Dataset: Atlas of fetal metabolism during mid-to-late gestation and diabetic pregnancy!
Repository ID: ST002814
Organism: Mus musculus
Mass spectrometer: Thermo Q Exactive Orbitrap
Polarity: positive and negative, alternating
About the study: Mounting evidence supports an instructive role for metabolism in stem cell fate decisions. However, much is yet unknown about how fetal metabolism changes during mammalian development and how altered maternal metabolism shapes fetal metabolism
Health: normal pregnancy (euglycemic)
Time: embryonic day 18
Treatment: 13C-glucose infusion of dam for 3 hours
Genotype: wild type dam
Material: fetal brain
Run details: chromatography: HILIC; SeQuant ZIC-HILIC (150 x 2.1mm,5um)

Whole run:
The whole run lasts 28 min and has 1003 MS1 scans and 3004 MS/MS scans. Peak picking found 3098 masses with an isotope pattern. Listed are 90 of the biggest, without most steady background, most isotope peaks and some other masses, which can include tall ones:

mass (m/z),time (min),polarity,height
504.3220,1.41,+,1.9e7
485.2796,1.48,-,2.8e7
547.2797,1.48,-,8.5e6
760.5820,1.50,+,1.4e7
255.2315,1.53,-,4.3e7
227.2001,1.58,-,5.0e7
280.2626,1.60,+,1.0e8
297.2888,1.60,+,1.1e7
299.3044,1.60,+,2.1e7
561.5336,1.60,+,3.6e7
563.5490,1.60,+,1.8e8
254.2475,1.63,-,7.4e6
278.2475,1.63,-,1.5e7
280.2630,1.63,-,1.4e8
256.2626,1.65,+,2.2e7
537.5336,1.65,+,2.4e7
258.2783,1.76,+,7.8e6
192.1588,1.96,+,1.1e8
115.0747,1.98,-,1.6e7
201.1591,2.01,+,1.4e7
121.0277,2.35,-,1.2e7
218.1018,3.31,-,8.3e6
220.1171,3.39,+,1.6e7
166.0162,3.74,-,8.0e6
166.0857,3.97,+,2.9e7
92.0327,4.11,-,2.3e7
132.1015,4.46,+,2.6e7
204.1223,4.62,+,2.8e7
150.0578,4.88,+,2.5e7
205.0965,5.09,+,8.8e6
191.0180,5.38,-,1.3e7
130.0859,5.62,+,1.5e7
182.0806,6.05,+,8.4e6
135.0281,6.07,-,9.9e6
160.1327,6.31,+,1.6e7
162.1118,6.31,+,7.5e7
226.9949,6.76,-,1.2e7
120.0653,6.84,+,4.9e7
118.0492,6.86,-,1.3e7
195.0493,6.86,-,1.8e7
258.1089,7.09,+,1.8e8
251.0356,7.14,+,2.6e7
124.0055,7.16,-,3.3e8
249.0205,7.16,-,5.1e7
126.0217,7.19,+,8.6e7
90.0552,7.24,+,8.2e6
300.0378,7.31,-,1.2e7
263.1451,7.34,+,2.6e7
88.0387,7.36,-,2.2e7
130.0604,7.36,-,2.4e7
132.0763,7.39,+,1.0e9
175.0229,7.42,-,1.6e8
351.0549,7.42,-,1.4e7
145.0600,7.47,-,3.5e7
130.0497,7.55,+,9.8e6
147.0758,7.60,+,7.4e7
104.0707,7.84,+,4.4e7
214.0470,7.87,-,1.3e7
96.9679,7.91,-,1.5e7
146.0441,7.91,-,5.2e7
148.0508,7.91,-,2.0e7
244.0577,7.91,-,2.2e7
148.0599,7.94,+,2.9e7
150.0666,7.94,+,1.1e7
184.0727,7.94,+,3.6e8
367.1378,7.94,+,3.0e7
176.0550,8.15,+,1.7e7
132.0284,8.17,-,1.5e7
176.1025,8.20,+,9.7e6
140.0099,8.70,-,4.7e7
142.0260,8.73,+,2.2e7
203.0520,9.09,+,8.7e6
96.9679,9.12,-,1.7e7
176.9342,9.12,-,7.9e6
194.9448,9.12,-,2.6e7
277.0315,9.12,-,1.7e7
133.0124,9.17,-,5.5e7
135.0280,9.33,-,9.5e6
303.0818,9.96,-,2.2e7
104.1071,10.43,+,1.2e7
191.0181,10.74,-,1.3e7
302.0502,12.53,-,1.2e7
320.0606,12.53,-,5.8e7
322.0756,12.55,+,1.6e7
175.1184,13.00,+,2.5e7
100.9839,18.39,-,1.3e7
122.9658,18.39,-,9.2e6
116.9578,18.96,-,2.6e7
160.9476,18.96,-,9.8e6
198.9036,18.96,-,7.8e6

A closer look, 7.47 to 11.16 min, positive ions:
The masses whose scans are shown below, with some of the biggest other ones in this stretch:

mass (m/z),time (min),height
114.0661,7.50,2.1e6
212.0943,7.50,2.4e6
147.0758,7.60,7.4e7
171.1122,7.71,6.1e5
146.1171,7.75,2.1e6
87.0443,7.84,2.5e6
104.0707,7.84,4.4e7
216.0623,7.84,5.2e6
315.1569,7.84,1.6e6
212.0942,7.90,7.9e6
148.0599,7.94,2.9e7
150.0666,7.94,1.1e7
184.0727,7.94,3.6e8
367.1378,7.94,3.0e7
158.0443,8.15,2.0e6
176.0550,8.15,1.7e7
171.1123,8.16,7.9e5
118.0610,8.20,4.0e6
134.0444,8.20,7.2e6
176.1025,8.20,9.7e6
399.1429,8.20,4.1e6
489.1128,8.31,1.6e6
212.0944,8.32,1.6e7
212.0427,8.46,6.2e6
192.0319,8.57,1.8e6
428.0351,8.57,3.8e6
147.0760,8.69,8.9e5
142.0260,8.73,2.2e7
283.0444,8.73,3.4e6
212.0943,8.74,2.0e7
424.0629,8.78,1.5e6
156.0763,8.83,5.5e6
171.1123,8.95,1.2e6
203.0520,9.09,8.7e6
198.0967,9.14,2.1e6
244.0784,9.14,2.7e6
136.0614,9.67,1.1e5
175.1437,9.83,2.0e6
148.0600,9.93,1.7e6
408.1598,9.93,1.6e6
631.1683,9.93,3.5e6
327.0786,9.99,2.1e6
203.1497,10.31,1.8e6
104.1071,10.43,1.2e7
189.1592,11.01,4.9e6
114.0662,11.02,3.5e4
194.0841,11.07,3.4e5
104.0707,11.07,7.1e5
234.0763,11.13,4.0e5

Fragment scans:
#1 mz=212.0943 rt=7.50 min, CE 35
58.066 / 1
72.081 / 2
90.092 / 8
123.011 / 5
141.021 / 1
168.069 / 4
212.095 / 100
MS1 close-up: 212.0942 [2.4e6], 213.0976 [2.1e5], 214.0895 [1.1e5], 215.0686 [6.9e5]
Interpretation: Ion formula C7H18NO4S+; adduct and structure open. Likely class: Organic sulfonic acids and derivatives.
Fragment ions:
- 58.066 C3H8N+
- 72.081 C4H10N+
- 90.092 C4H12NO+
- 123.011 C3H7O3S+ (C4H11NO lost)
- 141.021 C3H9O4S+ (C4H9N lost)
- 168.069 C5H14NO3S+ (C2H4O lost)
- 212.095 C7H18NO4S+ (precursor)

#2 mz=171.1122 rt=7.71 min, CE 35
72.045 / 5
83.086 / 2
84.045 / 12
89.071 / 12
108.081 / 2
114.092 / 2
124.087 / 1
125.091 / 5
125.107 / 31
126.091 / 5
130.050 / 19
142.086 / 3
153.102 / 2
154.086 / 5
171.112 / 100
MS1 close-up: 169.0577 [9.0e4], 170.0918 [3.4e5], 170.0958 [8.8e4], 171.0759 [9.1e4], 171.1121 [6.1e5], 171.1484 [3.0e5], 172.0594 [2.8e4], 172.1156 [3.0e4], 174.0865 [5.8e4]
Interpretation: Likely formula C8H14N2O2 ([M+H]+, ion C8H15N2O2+). Likely class: Carboxylic acids and derivatives.
Chance of each structure for C8H14N2O2 [M+H]+:
- 2-(2-cyanoethylamino)-3-methylbutanoic acid, CC(C)C(NCCC#N)C(=O)O, p=0.07
- CC1=NCCCCC(C(=O)O)N1, p=0.06
- something else, p=0.87
Fragment ions:
- 72.045 C3H6NO+ (C5H9NO lost)
- 83.086 C6H11+ (C2H4N2O2 lost)
- 84.045 C4H6NO+ (C4H9NO lost)
- 89.071 C3H9N2O+ (C5H6O lost)
- 108.081 C7H10N+ (CH5NO2 lost)
- 114.092 C6H12NO+ (C2H3NO lost)
- 125.107 C7H13N2+ (CH2O2 lost)
- 126.091 C7H12NO+ (CH3NO lost)
- 142.086 C7H12NO2+ (CH3N lost)
- 153.102 C8H13N2O+ (H2O lost)
- 154.086 C8H12NO2+ (NH3 lost)
- 171.112 C8H15N2O2+ (precursor)

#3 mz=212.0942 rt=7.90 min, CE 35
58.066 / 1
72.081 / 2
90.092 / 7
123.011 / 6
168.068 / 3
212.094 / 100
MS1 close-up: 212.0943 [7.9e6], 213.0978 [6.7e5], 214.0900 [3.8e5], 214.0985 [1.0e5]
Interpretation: Ion formula C7H18NO4S+; adduct and structure open. Likely class: Organic sulfonic acids and derivatives.
Fragment ions:
- 58.066 C3H8N+
- 72.081 C4H10N+
- 90.092 C4H12NO+
- 123.011 C3H7O3S+ (C4H11NO lost)
- 168.068 C5H14NO3S+ (C2H4O lost)
- 212.094 C7H18NO4S+ (precursor)

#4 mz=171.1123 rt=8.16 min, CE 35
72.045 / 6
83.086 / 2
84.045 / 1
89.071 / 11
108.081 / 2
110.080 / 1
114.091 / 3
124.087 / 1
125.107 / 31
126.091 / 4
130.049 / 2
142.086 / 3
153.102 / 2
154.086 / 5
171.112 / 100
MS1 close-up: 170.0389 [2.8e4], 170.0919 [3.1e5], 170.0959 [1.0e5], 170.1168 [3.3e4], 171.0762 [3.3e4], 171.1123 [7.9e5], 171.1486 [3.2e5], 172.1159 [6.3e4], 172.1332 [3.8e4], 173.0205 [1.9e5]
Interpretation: Ion formula C8H15N2O2+; adduct and structure open.
Chance of each structure for C8H14N2O2 [M+H]+:
- 1,5-diazecane-2,6-dione, O=C1CCCCNC(=O)CCN1, p=0.10
- something else, p=0.90
Fragment ions:
- 72.045 C3H6NO+ (C5H9NO lost)
- 83.086 C6H11+ (C2H4N2O2 lost)
- 89.071 C3H9N2O+ (C5H6O lost)
- 108.081 C7H10N+ (CH5NO2 lost)
- 114.091 C6H12NO+ (C2H3NO lost)
- 125.107 C7H13N2+ (CH2O2 lost)
- 126.091 C7H12NO+ (CH3NO lost)
- 142.086 C7H12NO2+ (CH3N lost)
- 153.102 C8H13N2O+ (H2O lost)
- 154.086 C8H12NO2+ (NH3 lost)
- 171.112 C8H15N2O2+ (precursor)

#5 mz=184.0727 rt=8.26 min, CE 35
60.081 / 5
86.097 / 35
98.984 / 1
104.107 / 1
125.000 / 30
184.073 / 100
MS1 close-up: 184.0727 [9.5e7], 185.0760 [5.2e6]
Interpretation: Ion formula C5H15NO4P+; adduct and structure open. Possibly formed in the source.
Fragment ions:
- 60.081 C3H10N+
- 86.097 C5H12N+ (H3PO4 lost)
- 125.000 C2H6O4P+ (C3H9N lost)
- 184.073 C5H15NO4P+ (precursor)

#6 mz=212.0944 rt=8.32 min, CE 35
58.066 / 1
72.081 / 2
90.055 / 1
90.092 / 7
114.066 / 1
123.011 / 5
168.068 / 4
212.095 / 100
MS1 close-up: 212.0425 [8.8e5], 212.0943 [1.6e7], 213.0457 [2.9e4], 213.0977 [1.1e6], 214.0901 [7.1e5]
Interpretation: Ion formula C7H18NO4S+; adduct and structure open. Likely class: Organic sulfonic acids and derivatives.
Fragment ions:
- 58.066 C3H8N+
- 72.081 C4H10N+
- 90.055 C3H8NO2+
- 90.092 C4H12NO+
- 123.011 C3H7O3S+ (C4H11NO lost)
- 168.068 C5H14NO3S+ (C2H4O lost)
- 212.095 C7H18NO4S+ (precursor)

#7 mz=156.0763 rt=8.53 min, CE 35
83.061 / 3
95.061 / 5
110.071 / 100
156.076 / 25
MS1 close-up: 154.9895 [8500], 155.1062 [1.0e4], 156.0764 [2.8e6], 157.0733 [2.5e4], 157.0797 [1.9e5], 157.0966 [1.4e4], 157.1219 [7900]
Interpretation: histidine, NC(Cc1c[nH]cn1)C(=O)O; C6H9N3O2, [M+H]+. No standard was run. Likely class: Carboxylic acids and derivatives.
Chance of each structure for C6H9N3O2 [M+H]+:
- histidine, NC(Cc1c[nH]cn1)C(=O)O, p=0.90
- something else, p=0.10
Fragment ions:
- 95.061 C5H7N2+ (CH3NO2 lost)
- 110.071 C5H8N3+ histidine immonium
- 156.076 C6H10N3O2+ (precursor)

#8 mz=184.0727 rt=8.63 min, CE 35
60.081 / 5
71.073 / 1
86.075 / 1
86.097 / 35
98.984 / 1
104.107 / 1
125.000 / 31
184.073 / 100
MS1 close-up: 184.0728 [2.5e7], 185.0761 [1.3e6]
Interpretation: Ion formula C5H15NO4P+; adduct and structure open. Possibly formed in the source.
Fragment ions:
- 60.081 C3H10N+
- 86.097 C5H12N+ (H3PO4 lost)
- 125.000 C2H6O4P+ (C3H9N lost)
- 184.073 C5H15NO4P+ (precursor)

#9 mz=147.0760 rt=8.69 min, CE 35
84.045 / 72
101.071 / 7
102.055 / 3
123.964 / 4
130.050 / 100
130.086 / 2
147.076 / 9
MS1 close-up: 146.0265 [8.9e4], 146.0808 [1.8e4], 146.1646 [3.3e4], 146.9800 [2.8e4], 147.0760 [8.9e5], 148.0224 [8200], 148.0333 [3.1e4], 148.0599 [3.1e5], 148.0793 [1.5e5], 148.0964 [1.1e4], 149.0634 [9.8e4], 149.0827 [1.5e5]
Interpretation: [M+H]+, C5H10N2O3, N=C(O)CCC(N)C(=O)O, Glutamine [level 2].
Fragment ions:
- 84.045 C4H6NO+ (CH5NO2 lost)
- 101.071 C4H9N2O+ (CH2O2 lost)
- 102.055 C4H8NO2+ (CH3NO lost)
- 130.050 C5H8NO3+ (NH3 lost)
- 147.076 C5H11N2O3+ (precursor)

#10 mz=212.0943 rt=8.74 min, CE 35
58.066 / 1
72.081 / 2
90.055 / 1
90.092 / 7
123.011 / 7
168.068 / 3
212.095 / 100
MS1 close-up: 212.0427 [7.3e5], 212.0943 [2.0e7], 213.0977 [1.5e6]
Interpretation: Ion formula C7H18NO4S+; adduct and structure open. Likely class: Organic sulfonic acids and derivatives.
Fragment ions:
- 58.066 C3H8N+
- 72.081 C4H10N+
- 90.055 C3H8NO2+
- 90.092 C4H12NO+
- 123.011 C3H7O3S+ (C4H11NO lost)
- 168.068 C5H14NO3S+ (C2H4O lost)
- 212.095 C7H18NO4S+ (precursor)

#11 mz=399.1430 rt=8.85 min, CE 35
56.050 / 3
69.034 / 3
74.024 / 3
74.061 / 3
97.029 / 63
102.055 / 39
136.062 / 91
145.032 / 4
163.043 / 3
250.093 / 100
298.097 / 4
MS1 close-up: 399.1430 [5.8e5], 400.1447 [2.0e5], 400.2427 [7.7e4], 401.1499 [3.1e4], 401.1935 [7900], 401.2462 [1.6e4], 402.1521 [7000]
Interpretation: Neutral formula C15H22N6O5S ([M+H]+); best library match S-adenosyl-L-methionine, SMILES C1(O)C(C[S+](C)CCC(N)C(=O)[O-])OC(n2cnc3c(N)ncnc32)C1O.
Fragment ions:
- 56.050 C3H6N+
- 69.034 C4H5O+
- 74.024 C2H4NO2+
- 74.061 C3H8NO+
- 97.029 C5H5O2+
- 102.055 C4H8NO2+
- 145.032 C6H9O2S+
- 163.043 C6H11O3S+
- 250.093 C10H12N5O3+ (*CC1OC(n2cnc3c(N)ncnc32)C(O)C1O)
- 298.097 C11H16N5O3S+

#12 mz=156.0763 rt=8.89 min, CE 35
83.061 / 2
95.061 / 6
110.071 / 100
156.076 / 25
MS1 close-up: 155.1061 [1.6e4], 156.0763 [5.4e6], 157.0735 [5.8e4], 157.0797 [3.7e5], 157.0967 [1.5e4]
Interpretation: histidine, NC(Cc1c[nH]cn1)C(=O)O; C6H9N3O2, [M+H]+. No standard was run. Likely class: Carboxylic acids and derivatives.
Chance of each structure for C6H9N3O2 [M+H]+:
- histidine, NC(Cc1c[nH]cn1)C(=O)O, p=0.91
- something else, p=0.09
Fragment ions:
- 95.061 C5H7N2+ (CH3NO2 lost)
- 110.071 C5H8N3+ histidine immonium
- 156.076 C6H10N3O2+ (precursor)

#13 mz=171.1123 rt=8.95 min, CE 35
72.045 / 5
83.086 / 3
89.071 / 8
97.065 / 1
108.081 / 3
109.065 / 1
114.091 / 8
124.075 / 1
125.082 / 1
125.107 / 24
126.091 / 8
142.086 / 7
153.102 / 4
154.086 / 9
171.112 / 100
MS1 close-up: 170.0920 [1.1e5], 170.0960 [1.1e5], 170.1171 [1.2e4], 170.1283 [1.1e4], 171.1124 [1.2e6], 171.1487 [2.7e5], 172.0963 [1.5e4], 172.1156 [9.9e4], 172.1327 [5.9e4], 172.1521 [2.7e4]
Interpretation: Ion formula C8H15N2O2+; adduct and structure open.
Fragment ions:
- 72.045 C3H6NO+ (C5H9NO lost)
- 83.086 C6H11+ (C2H4N2O2 lost)
- 89.071 C3H9N2O+ (C5H6O lost)
- 108.081 C7H10N+ (CH5NO2 lost)
- 114.091 C6H12NO+ (C2H3NO lost)
- 125.107 C7H13N2+ (CH2O2 lost)
- 126.091 C7H12NO+ (CH3NO lost)
- 142.086 C7H12NO2+ (CH3N lost)
- 153.102 C8H13N2O+ (H2O lost)
- 154.086 C8H12NO2+ (NH3 lost)
- 171.112 C8H15N2O2+ (precursor)

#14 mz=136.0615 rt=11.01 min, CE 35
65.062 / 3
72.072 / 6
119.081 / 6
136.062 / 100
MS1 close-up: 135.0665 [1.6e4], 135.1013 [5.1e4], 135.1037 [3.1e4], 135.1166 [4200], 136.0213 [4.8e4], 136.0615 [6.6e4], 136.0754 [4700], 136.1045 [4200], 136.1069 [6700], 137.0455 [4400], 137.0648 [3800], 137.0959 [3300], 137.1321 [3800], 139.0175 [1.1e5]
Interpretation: Ion formula probably C5H6N5+.

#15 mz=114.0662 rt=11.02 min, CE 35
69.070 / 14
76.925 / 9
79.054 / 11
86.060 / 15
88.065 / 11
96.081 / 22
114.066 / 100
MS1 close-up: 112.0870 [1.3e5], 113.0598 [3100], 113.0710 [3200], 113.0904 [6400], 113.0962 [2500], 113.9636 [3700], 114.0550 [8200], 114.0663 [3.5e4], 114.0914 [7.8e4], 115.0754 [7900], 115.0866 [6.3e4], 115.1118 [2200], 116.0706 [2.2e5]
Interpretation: Ion formula C4H8N3O+; adduct and structure open. A better scan would help confirm this. The spectrum may be mixed.

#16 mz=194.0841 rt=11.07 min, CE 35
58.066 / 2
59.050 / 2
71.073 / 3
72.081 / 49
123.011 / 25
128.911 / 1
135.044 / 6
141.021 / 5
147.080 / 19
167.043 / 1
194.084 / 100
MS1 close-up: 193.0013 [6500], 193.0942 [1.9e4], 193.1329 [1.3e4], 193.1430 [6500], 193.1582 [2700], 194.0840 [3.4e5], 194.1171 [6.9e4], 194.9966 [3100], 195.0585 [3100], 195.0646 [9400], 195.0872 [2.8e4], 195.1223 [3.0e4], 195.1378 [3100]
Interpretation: Ion formula probably C7H16NO3S+.
Fragment ions:
- 58.066 C3H8N+
- 72.081 C4H10N+
- 123.011 C3H7O3S+ (C4H9N lost)
- 194.084 C7H16NO3S+ (precursor)

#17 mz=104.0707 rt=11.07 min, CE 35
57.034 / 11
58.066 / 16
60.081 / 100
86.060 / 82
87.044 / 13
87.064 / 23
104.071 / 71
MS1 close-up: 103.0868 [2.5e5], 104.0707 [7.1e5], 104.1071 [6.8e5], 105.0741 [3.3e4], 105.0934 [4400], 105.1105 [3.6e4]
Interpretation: Likely 3-aminoisobutanoic acid, CC(CN)C(=O)O (C4H9NO2, [M+H]+). Likely class: Carboxylic acids and derivatives. The spectrum may be mixed.
Chance of each structure for C4H9NO2 [M+H]+:
- 3-aminoisobutanoic acid, CC(CN)C(=O)O, p=0.72
- something else, p=0.28
Fragment ions:
- 57.034 C3H5O+ (CH5NO lost)
- 58.066 C3H8N+ (CH2O2 lost)
- 60.081 C3H10N+ (CO2 lost)
- 86.060 C4H8NO+ (H2O lost)
- 87.044 C4H7O2+ (NH3 lost)
- 104.071 C4H10NO2+ (precursor)

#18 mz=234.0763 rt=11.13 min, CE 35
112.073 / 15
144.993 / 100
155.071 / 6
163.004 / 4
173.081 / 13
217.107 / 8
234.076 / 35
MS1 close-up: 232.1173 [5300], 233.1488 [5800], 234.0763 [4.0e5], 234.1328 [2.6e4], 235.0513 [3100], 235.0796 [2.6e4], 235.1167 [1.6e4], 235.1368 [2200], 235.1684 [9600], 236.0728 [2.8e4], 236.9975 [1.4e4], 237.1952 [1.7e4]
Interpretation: Tentatively C[N+](C)(CCO)CCCS(=O)(=O)[O-] (C7H17NO4S, [M+Na]+). Likely class: Organic sulfonic acids and derivatives.
Chance of each structure for C7H17NO4S [M+Na]+:
- C[N+](C)(CCO)CCCS(=O)(=O)[O-], p=0.59
- something else, p=0.41
Fragment ions:
- 112.073 C4H11NNaO+
- 144.993 C3H6NaO3S+ (C4H11NO lost)
- 234.076 C7H17NNaO4S+ (precursor)

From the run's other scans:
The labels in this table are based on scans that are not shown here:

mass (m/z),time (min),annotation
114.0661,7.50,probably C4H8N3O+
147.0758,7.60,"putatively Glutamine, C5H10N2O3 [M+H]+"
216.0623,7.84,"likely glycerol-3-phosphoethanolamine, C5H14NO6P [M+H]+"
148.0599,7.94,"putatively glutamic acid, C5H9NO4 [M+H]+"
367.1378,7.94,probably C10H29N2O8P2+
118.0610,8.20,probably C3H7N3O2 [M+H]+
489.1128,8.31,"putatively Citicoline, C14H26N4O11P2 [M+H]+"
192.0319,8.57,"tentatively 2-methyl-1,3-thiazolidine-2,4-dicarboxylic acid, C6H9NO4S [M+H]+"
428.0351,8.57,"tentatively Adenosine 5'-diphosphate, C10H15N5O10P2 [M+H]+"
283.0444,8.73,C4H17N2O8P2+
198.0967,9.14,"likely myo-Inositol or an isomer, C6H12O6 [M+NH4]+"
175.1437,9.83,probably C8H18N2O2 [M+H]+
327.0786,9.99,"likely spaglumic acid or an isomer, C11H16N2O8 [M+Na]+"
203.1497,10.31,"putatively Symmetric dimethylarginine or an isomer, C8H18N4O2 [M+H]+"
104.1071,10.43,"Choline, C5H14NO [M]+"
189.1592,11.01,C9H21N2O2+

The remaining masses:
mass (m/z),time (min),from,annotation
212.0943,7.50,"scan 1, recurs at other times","C7H18NO4S+ (perhaps background, or a peak's tail)"
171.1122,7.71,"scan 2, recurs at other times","probably C8H14N2O2 [M+H]+ (perhaps background, or a peak's tail)"
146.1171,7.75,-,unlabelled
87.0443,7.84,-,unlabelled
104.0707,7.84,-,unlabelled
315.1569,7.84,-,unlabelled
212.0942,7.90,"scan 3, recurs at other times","C7H18NO4S+ (perhaps background, or a peak's tail)"
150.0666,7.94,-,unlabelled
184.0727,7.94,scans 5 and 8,C5H15NO4P+
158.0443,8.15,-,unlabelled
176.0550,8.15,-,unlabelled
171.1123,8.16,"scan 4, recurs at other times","C8H15N2O2+ (perhaps background, or a peak's tail)"
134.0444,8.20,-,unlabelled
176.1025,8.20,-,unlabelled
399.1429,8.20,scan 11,"putatively S-adenosyl-L-methionine, C15H22N6O5S [M+H]+"
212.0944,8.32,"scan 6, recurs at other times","C7H18NO4S+ (perhaps background, or a peak's tail)"
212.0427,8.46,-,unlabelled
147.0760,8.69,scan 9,"putatively Glutamine, C5H10N2O3 [M+H]+"
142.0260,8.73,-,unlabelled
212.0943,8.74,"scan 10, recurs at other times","C7H18NO4S+ (perhaps background, or a peak's tail)"
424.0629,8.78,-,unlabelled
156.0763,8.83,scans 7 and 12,"histidine, C6H9N3O2 [M+H]+"
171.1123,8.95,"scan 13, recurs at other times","C8H15N2O2+ (perhaps background, or a peak's tail)"
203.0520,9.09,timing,probably [M+Na]+ of the molecule that gives 198.0967 (likely myo-Inositol or an isomer)
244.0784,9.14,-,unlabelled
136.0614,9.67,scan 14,tentatively C5H6N5+
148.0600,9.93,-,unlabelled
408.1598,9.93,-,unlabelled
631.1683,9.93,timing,probably [2M+Na]+ of the molecule that gives 327.0786 (likely spaglumic acid or an isomer)
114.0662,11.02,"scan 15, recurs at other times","probably C4H8N3O+ (the spectrum may be mixed) (perhaps background, or a peak's tail)"
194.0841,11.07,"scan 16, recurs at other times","tentatively C7H16NO3S+ (perhaps background, or a peak's tail)"
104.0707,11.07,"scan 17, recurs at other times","likely 3-aminoisobutanoic acid, C4H9NO2 [M+H]+ (the spectrum may be mixed) (perhaps background, or a peak's tail)"
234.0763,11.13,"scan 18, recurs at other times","tentatively C[N+](C)(CCO)CCCS(=O)(=O)[O-], C7H17NO4S [M+Na]+, usually a lab contaminant (perhaps background, or a peak's tail)"

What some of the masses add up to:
- At 9.14 min, 2 masses probably come from one molecule, likely myo-Inositol or an isomer (C6H12O6): 198.0967 [M+NH4]+ and 203.0520 [M+Na]+.
- At 9.99 min, 2 masses probably come from one molecule, likely spaglumic acid or an isomer (C11H16N2O8): 327.0786 [M+Na]+ and 631.1683 [2M+Na]+.